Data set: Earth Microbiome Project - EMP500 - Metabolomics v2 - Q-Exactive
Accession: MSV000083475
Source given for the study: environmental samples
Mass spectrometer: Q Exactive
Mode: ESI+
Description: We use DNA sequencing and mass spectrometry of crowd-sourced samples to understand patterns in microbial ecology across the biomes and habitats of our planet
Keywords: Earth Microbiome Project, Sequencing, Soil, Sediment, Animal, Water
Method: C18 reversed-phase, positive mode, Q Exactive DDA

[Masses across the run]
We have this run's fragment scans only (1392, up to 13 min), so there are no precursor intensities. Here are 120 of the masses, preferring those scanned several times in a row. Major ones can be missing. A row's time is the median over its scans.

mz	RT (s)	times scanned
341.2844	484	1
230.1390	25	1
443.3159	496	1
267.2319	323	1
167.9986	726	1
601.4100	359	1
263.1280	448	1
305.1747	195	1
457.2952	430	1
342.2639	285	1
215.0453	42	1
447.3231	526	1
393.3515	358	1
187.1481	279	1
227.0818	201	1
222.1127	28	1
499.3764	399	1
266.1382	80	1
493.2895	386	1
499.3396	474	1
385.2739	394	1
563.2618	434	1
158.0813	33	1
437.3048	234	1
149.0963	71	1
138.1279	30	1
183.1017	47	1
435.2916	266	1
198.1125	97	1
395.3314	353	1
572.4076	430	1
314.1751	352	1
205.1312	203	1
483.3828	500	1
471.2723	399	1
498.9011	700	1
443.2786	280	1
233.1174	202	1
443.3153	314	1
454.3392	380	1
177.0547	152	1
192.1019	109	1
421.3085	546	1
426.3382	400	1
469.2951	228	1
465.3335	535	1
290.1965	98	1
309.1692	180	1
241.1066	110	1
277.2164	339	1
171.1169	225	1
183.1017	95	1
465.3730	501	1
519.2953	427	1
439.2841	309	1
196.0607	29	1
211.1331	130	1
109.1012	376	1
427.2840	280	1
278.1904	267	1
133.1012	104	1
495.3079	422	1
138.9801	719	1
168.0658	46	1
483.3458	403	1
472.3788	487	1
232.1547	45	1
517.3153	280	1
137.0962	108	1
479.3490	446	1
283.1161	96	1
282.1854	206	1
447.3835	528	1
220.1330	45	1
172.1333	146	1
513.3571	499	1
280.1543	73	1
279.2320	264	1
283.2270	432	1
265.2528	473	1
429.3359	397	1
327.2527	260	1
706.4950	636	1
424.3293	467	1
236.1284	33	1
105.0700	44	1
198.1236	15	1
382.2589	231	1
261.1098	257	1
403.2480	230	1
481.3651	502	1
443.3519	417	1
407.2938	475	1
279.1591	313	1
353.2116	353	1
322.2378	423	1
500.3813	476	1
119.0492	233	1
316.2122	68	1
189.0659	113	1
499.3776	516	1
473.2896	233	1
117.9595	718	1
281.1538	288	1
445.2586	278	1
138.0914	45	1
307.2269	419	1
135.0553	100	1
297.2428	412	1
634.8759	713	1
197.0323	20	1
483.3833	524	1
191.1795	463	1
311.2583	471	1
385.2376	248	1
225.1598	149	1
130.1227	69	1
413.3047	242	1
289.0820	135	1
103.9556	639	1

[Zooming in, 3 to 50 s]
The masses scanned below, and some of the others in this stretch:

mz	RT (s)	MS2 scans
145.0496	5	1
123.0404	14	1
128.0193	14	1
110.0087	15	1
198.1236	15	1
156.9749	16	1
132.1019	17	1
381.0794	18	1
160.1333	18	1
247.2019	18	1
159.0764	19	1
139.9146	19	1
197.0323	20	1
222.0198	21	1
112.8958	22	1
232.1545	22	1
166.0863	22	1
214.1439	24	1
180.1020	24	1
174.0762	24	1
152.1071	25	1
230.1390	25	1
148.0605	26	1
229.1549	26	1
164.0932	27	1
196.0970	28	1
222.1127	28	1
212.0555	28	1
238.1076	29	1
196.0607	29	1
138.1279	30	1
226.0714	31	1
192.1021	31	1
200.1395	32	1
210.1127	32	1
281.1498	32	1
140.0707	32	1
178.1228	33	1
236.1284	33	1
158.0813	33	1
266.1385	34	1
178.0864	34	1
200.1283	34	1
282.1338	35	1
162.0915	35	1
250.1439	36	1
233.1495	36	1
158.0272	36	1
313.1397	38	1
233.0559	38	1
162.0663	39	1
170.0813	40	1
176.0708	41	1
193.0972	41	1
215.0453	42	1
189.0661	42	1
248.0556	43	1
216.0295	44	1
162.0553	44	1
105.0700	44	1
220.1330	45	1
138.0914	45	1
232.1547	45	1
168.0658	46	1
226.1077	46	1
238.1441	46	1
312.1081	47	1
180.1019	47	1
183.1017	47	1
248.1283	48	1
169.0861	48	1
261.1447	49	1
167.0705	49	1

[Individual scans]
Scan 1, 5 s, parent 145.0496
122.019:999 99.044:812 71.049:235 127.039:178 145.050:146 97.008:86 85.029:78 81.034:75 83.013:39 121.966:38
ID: Composition C6H9O4+; not identified further. Estimated probability 1.00.
Peak assignments:
- 71.049 = C4H7O+ (C2H2O3 lost)
- 81.034 = C5H5O+ (CH2O2 + H2O lost)
- 85.029 = C4H5O2+ (C2H4O2 lost)
- 99.044 = C5H7O2+ (CH2O2 lost)
- 127.039 = C6H7O3+ (H2O lost)
- 145.050 = C6H9O4+ precursor

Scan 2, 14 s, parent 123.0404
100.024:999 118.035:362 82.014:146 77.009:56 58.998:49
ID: Probably not a sample metabolite as such: magnesium adduct ion, MgC4H7N2O+. Estimated probability 0.89.

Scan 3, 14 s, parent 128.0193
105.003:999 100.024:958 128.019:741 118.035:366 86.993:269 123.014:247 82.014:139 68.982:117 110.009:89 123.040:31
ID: Probably not a sample metabolite as such: magnesium adduct ion, MgC3H6NO3+. Estimated probability 0.73.

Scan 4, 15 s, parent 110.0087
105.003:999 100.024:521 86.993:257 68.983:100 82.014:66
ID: Probably not a sample metabolite as such: magnesium adduct ion, MgC3H4NO2+. Estimated probability 0.97.

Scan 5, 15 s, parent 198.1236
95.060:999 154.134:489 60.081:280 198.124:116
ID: [M+H]+ of C9H15N3O2; best candidate, uncertain: Hercynine, C[N+](C)(C)C(Cc1cnc[nH]1)C(=O)[O-]. Estimated probability 0.61.
Peak assignments:
- 60.081 = C3H10N+
- 95.060 = C5H7N2+
- 154.134 = C8H16N3+ (CO2 lost)
- 198.124 = C9H16N3O2+ precursor
Structure candidates for C9H15N3O2 [M+H]+, most likely first:
- Hercynine, C[N+](C)(C)C(Cc1cnc[nH]1)C(=O)[O-] 0.61
- something else 0.39

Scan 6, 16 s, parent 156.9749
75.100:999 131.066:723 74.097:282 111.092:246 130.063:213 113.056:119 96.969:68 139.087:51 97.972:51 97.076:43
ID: Formula: undetermined. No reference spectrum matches.

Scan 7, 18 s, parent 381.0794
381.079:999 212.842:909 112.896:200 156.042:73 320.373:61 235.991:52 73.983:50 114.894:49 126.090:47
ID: Likely inorganic or metal-containing ion. Estimated probability 0.65.

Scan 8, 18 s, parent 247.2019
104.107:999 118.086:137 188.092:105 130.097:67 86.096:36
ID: Ranked ion formulas (unconfirmed): C12H27N2O3+ 0.69. The first would be C12H26N2O3 as [M+H]+. If C12H27N2O3+: fragments: 118.086 C5H12NO2+, 104.107 C5H14NO+. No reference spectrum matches.

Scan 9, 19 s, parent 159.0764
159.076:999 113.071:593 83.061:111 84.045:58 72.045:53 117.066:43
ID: Level 2: 5-hydroxyectoine | C6H10N2O3 | [M+H]+ | CC1=NC(C(=O)O)C(O)CN1. Compound class: Carboxylic acids and derivatives.
Peak assignments:
- 72.045 = C3H6NO+ (C3H5NO2 lost)
- 83.061 = C4H7N2+ (C2H4O3 lost)
- 84.045 = C4H6NO+ (C2H5NO2 lost)
- 113.071 = C5H9N2O+ (CH2O2 lost)
- 117.066 = C4H9N2O2+ (C2H2O lost)
- 159.076 = C6H11N2O3+ precursor

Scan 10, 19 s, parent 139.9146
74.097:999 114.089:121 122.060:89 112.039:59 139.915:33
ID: Likely inorganic or metal-containing ion. A better scan would help confirm this. Estimated probability 0.78.

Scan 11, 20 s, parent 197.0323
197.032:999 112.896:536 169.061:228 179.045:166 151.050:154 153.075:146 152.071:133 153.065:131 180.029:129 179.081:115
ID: Comes out with scan 9, and together they fit one molecule, C6H10N2O3, as [M+H]+ there and [M+K]+ here. So this ion is probably C6H10KN2O3+.

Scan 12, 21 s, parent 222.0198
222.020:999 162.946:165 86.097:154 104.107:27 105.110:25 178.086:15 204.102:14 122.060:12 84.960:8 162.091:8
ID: [M+K]+ of C5H13NO4S, probably choline sulfate, C[N+](C)(C)CCOS(=O)(=O)[O-]. A better scan would help confirm this. Estimated probability 0.73.
Peak assignments:
- 86.097 = C5H12N+
- 162.946 = C2H4KO4S+ (C3H9N lost)
- 222.020 = C5H13KNO4S+ precursor
Structure candidates for C5H13NO4S [M+K]+, most likely first:
- choline sulfate, C[N+](C)(C)CCOS(=O)(=O)[O-] 0.73
- something else 0.27

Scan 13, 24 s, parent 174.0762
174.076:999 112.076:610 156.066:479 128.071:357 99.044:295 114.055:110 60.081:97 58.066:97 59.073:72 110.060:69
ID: Composition C7H12NO4+; not identified further. Estimated probability 0.98.
Peak assignments:
- 58.066 = C3H8N+
- 60.081 = C3H10N+
- 99.044 = C5H7O2+ (C2H5NO2 lost)
- 110.060 = C6H8NO+ (CH2O2 + H2O lost)
- 112.076 = C6H10NO+ (CH2O3 lost)
- 114.055 = C5H8NO2+ (C2H4O2 lost)
- 128.071 = C6H10NO2+ (CH2O2 lost)
- 156.066 = C7H10NO3+ (H2O lost)
- 174.076 = C7H12NO4+ precursor

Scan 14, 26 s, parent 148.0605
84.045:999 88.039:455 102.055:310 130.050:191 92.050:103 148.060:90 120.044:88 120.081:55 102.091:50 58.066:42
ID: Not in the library, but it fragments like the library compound (CC(O)CNC(CO)C(=O)O) offset by -16.0313 = -CH4. So [M+H]+ of C5H9NO4. The link is tentative.
Peak assignments:
- 58.066 = C3H8N+ (C2H2O4 lost)
- 84.045 = C4H6NO+ (CH2O2 + H2O lost)
- 88.039 = C3H6NO2+ (C2H4O2 lost)
- 102.055 = C4H8NO2+ (CH2O2 lost)
- 130.050 = C5H8NO3+ (H2O lost)
- 148.060 = C5H10NO4+ precursor

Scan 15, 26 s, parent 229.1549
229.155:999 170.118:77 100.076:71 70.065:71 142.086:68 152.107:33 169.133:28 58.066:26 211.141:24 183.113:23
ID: Tentative composition C11H21N2O3+. Estimated probability 0.89.
Peak assignments:
- 58.066 = C3H8N+
- 70.065 = C4H8N+
- 100.076 = C5H10NO+
- 142.086 = C7H12NO2+ (C4H9NO lost)
- 152.107 = C9H14NO+ (C2H7NO2 lost)
- 169.133 = C9H17N2O+ (C2H4O2 lost)
- 170.118 = C9H16NO2+ (C2H5NO lost)
- 183.113 = C9H15N2O2+ (C2H6O lost)
- 229.155 = C11H21N2O3+ precursor

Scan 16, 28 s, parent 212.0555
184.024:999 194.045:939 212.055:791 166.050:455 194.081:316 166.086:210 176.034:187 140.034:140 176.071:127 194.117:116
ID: Ion C9H10NO5+, likely [M+H]+ of C9H9NO5; structure open. Estimated probability 0.85.
Peak assignments:
- 140.034 = C6H6NO3+ (C3H4O2 lost)
- 166.050 = C8H8NO3+ (CH2O2 lost)
- 176.034 = C9H6NO3+ (2 H2O lost)
- 184.024 = C7H6NO5+ (C2H4 lost)
- 194.045 = C9H8NO4+ (H2O lost)
- 212.055 = C9H10NO5+ precursor
Structure candidates for C9H9NO5 [M+H]+, most likely first:
- DIMBOA, COc1ccc2c(c1)OC(O)C(=O)N2O 0.17
- something else 0.83

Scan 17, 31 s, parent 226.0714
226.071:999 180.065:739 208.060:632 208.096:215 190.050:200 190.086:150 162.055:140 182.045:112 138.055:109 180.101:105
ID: Ion C10H12NO5+, likely [M+H]+ of C10H11NO5; structure open. Estimated probability 0.84.
Peak assignments:
- 138.055 = C7H8NO2+ (C3H4O3 lost)
- 162.055 = C9H8NO2+ (CH2O2 + H2O lost)
- 180.065 = C9H10NO3+ (CH2O2 lost)
- 182.045 = C8H8NO4+ (C2H4O lost)
- 190.050 = C10H8NO3+ (2 H2O lost)
- 208.060 = C10H10NO4+ (H2O lost)
- 226.071 = C10H12NO5+ precursor

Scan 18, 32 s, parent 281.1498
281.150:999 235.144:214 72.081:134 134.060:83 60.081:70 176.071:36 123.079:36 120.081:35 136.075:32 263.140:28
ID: Composition C14H21N2O4+; not identified further. Estimated probability 0.98.
Peak assignments:
- 60.081 = C3H10N+
- 72.081 = C4H10N+
- 120.081 = C8H10N+
- 134.060 = C8H8NO+
- 136.075 = C8H10NO+
- 176.071 = C10H10NO2+
- 235.144 = C13H19N2O2+ (CH2O2 lost)
- 281.150 = C14H21N2O4+ precursor

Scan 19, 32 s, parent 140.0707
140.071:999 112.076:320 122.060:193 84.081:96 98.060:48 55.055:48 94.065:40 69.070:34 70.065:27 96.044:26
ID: Composition C7H10NO2+; not identified further. Estimated probability 0.97.
Peak assignments:
- 55.055 = C4H7+ (C3H3NO2 lost)
- 69.070 = C5H9+ (C2HNO2 lost)
- 70.065 = C4H8N+ (C3H2O2 lost)
- 84.081 = C5H10N+ (C2O2 lost)
- 94.065 = C6H8N+ (CH2O2 lost)
- 96.044 = C5H6NO+ (C2H4O lost)
- 98.060 = C5H8NO+ (C2H2O lost)
- 112.076 = C6H10NO+ (CO lost)
- 122.060 = C7H8NO+ (H2O lost)
- 140.071 = C7H10NO2+ precursor

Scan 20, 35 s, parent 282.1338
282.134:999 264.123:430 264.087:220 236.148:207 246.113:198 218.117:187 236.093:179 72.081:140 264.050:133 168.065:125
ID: Composition C14H20NO5+; not identified further. Estimated probability 0.98.
Peak assignments:
- 72.081 = C4H10N+
- 168.065 = C8H10NO3+
- 218.117 = C13H16NO2+ (CH2O2 + H2O lost)
- 236.093 = C12H14NO4+ (C2H6O lost)
- 246.113 = C14H16NO3+ (2 H2O lost)
- 264.123 = C14H18NO4+ (H2O lost)
- 282.134 = C14H20NO5+ precursor

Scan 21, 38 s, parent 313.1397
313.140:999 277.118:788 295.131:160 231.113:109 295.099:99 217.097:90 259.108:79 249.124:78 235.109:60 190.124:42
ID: Tentative composition C14H21N2O6+. Estimated probability 0.79.
Peak assignments:
- 190.124 = C12H16NO+
- 217.097 = C12H13N2O2+
- 231.113 = C13H15N2O2+
- 249.124 = C13H17N2O3+ (CH2O2 + H2O lost)
- 259.108 = C14H15N2O3+ (3 H2O lost)
- 277.118 = C14H17N2O4+ (2 H2O lost)
- 313.140 = C14H21N2O6+ precursor

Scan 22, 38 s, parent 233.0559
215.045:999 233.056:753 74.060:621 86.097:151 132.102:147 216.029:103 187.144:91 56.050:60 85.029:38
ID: Tentative composition C11H9N2O4+. Estimated probability 0.80.
Peak assignments:
- 215.045 = C11H7N2O3+ (H2O lost)
- 216.029 = C11H6NO4+ (NH3 lost)
- 233.056 = C11H9N2O4+ precursor

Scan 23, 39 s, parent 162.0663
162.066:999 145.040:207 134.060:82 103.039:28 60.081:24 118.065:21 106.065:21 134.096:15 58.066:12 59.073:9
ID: Ion C8H8N3O+, likely [M+H]+ of C8H7N3O; structure open. Estimated probability 0.93.
Peak assignments:
- 106.065 = C7H8N+ (CN2O lost)
- 145.040 = C8H5N2O+ (NH3 lost)
- 162.066 = C8H8N3O+ precursor
Structure candidates for C8H7N3O [M+H]+, most likely first:
- 2-Amino-3H-quinazolin-4-one, Nc1nc2ccccc2c(=O)[nH]1 0.36
- something else 0.64

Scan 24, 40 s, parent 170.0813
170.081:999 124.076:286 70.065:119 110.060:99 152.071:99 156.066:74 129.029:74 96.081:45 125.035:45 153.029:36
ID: Composition C8H12NO3+; not identified further. Estimated probability 1.00.
Peak assignments:
- 70.065 = C4H8N+
- 96.081 = C6H10N+ (C2H2O3 lost)
- 110.060 = C6H8NO+ (C2H4O2 lost)
- 124.076 = C7H10NO+ (CH2O2 lost)
- 152.071 = C8H10NO2+ (H2O lost)
- 156.066 = C7H10NO3+ (CH2 lost)
- 170.081 = C8H12NO3+ precursor

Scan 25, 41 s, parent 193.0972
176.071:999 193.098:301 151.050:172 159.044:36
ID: Composition C10H13N2O2+; not identified further. Estimated probability 0.97.
Peak assignments:
- 151.050 = C7H7N2O2+ (C3H6 lost)
- 176.071 = C10H10NO2+ (NH3 lost)
- 193.098 = C10H13N2O2+ precursor

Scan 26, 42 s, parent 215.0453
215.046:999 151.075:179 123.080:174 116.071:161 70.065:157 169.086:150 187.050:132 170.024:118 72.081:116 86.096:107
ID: Tentative composition C11H7N2O3+. Another ion of the same compound would help confirm this.

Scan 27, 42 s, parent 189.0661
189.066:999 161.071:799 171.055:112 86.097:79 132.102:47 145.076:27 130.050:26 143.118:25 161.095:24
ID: Ion C10H9N2O2+, likely [M+H]+ of C10H8N2O2; structure open. Estimated probability 0.94.
Peak assignments:
- 161.071 = C9H9N2O+ (CO lost)
- 171.055 = C10H7N2O+ (H2O lost)
- 189.066 = C10H9N2O2+ precursor

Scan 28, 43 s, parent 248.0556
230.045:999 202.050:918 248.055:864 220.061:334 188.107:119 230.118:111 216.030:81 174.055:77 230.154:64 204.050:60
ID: Ion C12H10NO5+, likely [M+H]+ of C12H9NO5; structure open. Estimated probability 0.93.
Peak assignments:
- 174.055 = C10H8NO2+ (C2H2O3 lost)
- 202.050 = C11H8NO3+ (CH2O2 lost)
- 216.030 = C11H6NO4+ (CH4O lost)
- 220.061 = C11H10NO4+ (CO lost)
- 230.045 = C12H8NO4+ (H2O lost)
- 248.055 = C12H10NO5+ precursor

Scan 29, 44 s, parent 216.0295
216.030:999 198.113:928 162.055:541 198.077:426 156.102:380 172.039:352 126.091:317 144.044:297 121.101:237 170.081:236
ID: Losses from the precursor: CO2 to 172.039. Formula: undetermined. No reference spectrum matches.

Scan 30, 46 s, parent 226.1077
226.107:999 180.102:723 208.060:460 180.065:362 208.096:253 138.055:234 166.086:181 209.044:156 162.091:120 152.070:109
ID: Ion C11H16NO4+, likely [M+H]+ of C11H15NO4; structure open. Estimated probability 0.88.
Peak assignments:
- 138.055 = C7H8NO2+ (C4H8O2 lost)
- 152.070 = C8H10NO2+ (C3H6O2 lost)
- 162.091 = C10H12NO+ (CH2O2 + H2O lost)
- 166.086 = C9H12NO2+ (C2H4O2 lost)
- 180.065 = C9H10NO3+ (C2H6O lost)
- 180.102 = C10H14NO2+ (CH2O2 lost)
- 226.107 = C11H16NO4+ precursor

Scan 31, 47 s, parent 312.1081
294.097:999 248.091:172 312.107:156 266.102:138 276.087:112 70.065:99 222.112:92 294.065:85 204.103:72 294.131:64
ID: Ion C14H18NO7+, likely [M+H]+ of C14H17NO7; structure open. Estimated probability 0.72.
Peak assignments:
- 70.065 = C4H8N+
- 204.103 = C12H14NO2+
- 222.112 = C12H16NO3+ (C2H2O4 lost)
- 248.091 = C13H14NO4+ (CH2O2 + H2O lost)
- 266.102 = C13H16NO5+ (CH2O2 lost)
- 276.087 = C14H14NO5+ (2 H2O lost)
- 294.097 = C14H16NO6+ (H2O lost)
- 312.107 = C14H18NO7+ precursor

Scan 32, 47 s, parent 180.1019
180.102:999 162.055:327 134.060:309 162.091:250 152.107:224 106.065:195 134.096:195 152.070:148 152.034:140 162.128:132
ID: Ion C10H14NO2+, likely [M+H]+ of C10H13NO2; structure open. Estimated probability 0.84.
Peak assignments:
- 106.065 = C7H8N+ (C3H6O2 lost)
- 134.060 = C8H8NO+ (C2H6O lost)
- 134.096 = C9H12N+ (CH2O2 lost)
- 152.070 = C8H10NO2+ (C2H4 lost)
- 152.107 = C9H14NO+ (CO lost)
- 162.091 = C10H12NO+ (H2O lost)
- 180.102 = C10H14NO2+ precursor

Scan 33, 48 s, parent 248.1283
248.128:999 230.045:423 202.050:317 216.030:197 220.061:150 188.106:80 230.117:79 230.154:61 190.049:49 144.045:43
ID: Ion C14H18NO3+, likely [M+H]+ of C14H17NO3; structure open.

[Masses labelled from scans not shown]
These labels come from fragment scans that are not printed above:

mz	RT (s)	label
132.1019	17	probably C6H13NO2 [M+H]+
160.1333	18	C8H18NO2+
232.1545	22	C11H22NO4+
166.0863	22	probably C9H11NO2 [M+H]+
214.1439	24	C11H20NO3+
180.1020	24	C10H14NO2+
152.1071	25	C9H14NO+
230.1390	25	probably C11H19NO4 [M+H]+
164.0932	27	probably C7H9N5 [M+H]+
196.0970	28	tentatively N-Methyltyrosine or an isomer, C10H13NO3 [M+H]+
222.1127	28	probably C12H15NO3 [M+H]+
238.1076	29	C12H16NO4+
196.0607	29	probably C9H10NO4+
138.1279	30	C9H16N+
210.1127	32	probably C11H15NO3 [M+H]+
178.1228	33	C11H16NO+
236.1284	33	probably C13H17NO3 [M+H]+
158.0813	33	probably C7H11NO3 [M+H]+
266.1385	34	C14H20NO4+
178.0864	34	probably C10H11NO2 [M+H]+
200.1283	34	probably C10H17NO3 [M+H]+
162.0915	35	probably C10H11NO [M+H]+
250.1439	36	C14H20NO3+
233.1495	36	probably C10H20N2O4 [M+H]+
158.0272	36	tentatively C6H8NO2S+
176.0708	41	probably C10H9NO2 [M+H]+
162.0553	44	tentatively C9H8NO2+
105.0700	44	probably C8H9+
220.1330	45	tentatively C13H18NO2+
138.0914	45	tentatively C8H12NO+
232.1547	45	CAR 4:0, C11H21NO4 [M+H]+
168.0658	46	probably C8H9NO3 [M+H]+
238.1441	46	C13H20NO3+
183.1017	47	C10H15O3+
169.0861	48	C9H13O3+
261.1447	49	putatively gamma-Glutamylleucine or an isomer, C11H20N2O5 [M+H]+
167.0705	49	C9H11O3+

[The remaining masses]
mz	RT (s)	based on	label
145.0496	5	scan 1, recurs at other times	C6H9O4+ (perhaps background, or a peak's tail)
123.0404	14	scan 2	probably a magnesium adduct ion
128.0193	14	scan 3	probably a magnesium adduct ion
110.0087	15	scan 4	probably a magnesium adduct ion
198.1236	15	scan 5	tentatively Hercynine, C9H15N3O2 [M+H]+
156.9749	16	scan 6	unknown
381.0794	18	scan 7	probably an inorganic or metal-containing ion
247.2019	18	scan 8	unknown
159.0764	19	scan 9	putatively 5-hydroxyectoine, C6H10N2O3 [M+H]+
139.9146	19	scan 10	probably an inorganic or metal-containing ion
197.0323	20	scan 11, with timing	probably [M+K]+ of the molecule that gives 159.0764 (putatively 5-hydroxyectoine)
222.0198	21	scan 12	likely choline sulfate, C5H13NO4S [M+K]+
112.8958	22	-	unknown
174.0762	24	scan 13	C7H12NO4+
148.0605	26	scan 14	probably C5H9NO4 [M+H]+
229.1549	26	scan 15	tentatively C11H21N2O3+
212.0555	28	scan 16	probably C9H9NO5 [M+H]+
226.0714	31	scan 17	probably C10H11NO5 [M+H]+
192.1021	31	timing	probably [M+H-H2O]+ of the molecule that gives 210.1127 (C11H15NO3)
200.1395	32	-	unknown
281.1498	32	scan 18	C14H21N2O4+
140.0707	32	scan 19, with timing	probably [M+H-H2O]+ of the molecule that gives 158.0813 (C7H11NO3)
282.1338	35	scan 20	C14H20NO5+
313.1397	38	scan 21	tentatively C14H21N2O6+
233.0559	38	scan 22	tentatively C11H9N2O4+
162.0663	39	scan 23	probably C8H7N3O [M+H]+
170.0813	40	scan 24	C8H12NO3+
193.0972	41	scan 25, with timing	probably [M+NH4]+ of the molecule that gives 176.0708 (C10H9NO2)
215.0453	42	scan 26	tentatively C11H7N2O3+
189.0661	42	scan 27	probably C10H8N2O2 [M+H]+
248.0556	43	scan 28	probably C12H9NO5 [M+H]+
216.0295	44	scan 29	unknown
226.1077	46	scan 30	probably C11H15NO4 [M+H]+
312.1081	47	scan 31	probably C14H17NO7 [M+H]+
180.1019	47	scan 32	probably C10H13NO2 [M+H]+
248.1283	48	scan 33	probably C14H17NO3 [M+H]+

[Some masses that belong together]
- At 19 s, 2 masses probably come from one molecule, putatively 5-hydroxyectoine (C6H10N2O3): 159.0764 [M+H]+ and 197.0323 [M+K]+.
- At 32 s, 2 masses probably come from one molecule, C11H15NO3: 210.1127 [M+H]+ and 192.1021 [M+H-H2O]+.
- At 33 s, 2 masses probably come from one molecule, C7H11NO3: 158.0813 [M+H]+ and 140.0707 [M+H-H2O]+.
- At 41 s, 2 masses probably come from one molecule, C10H9NO2: 176.0708 [M+H]+ and 193.0972 [M+NH4]+.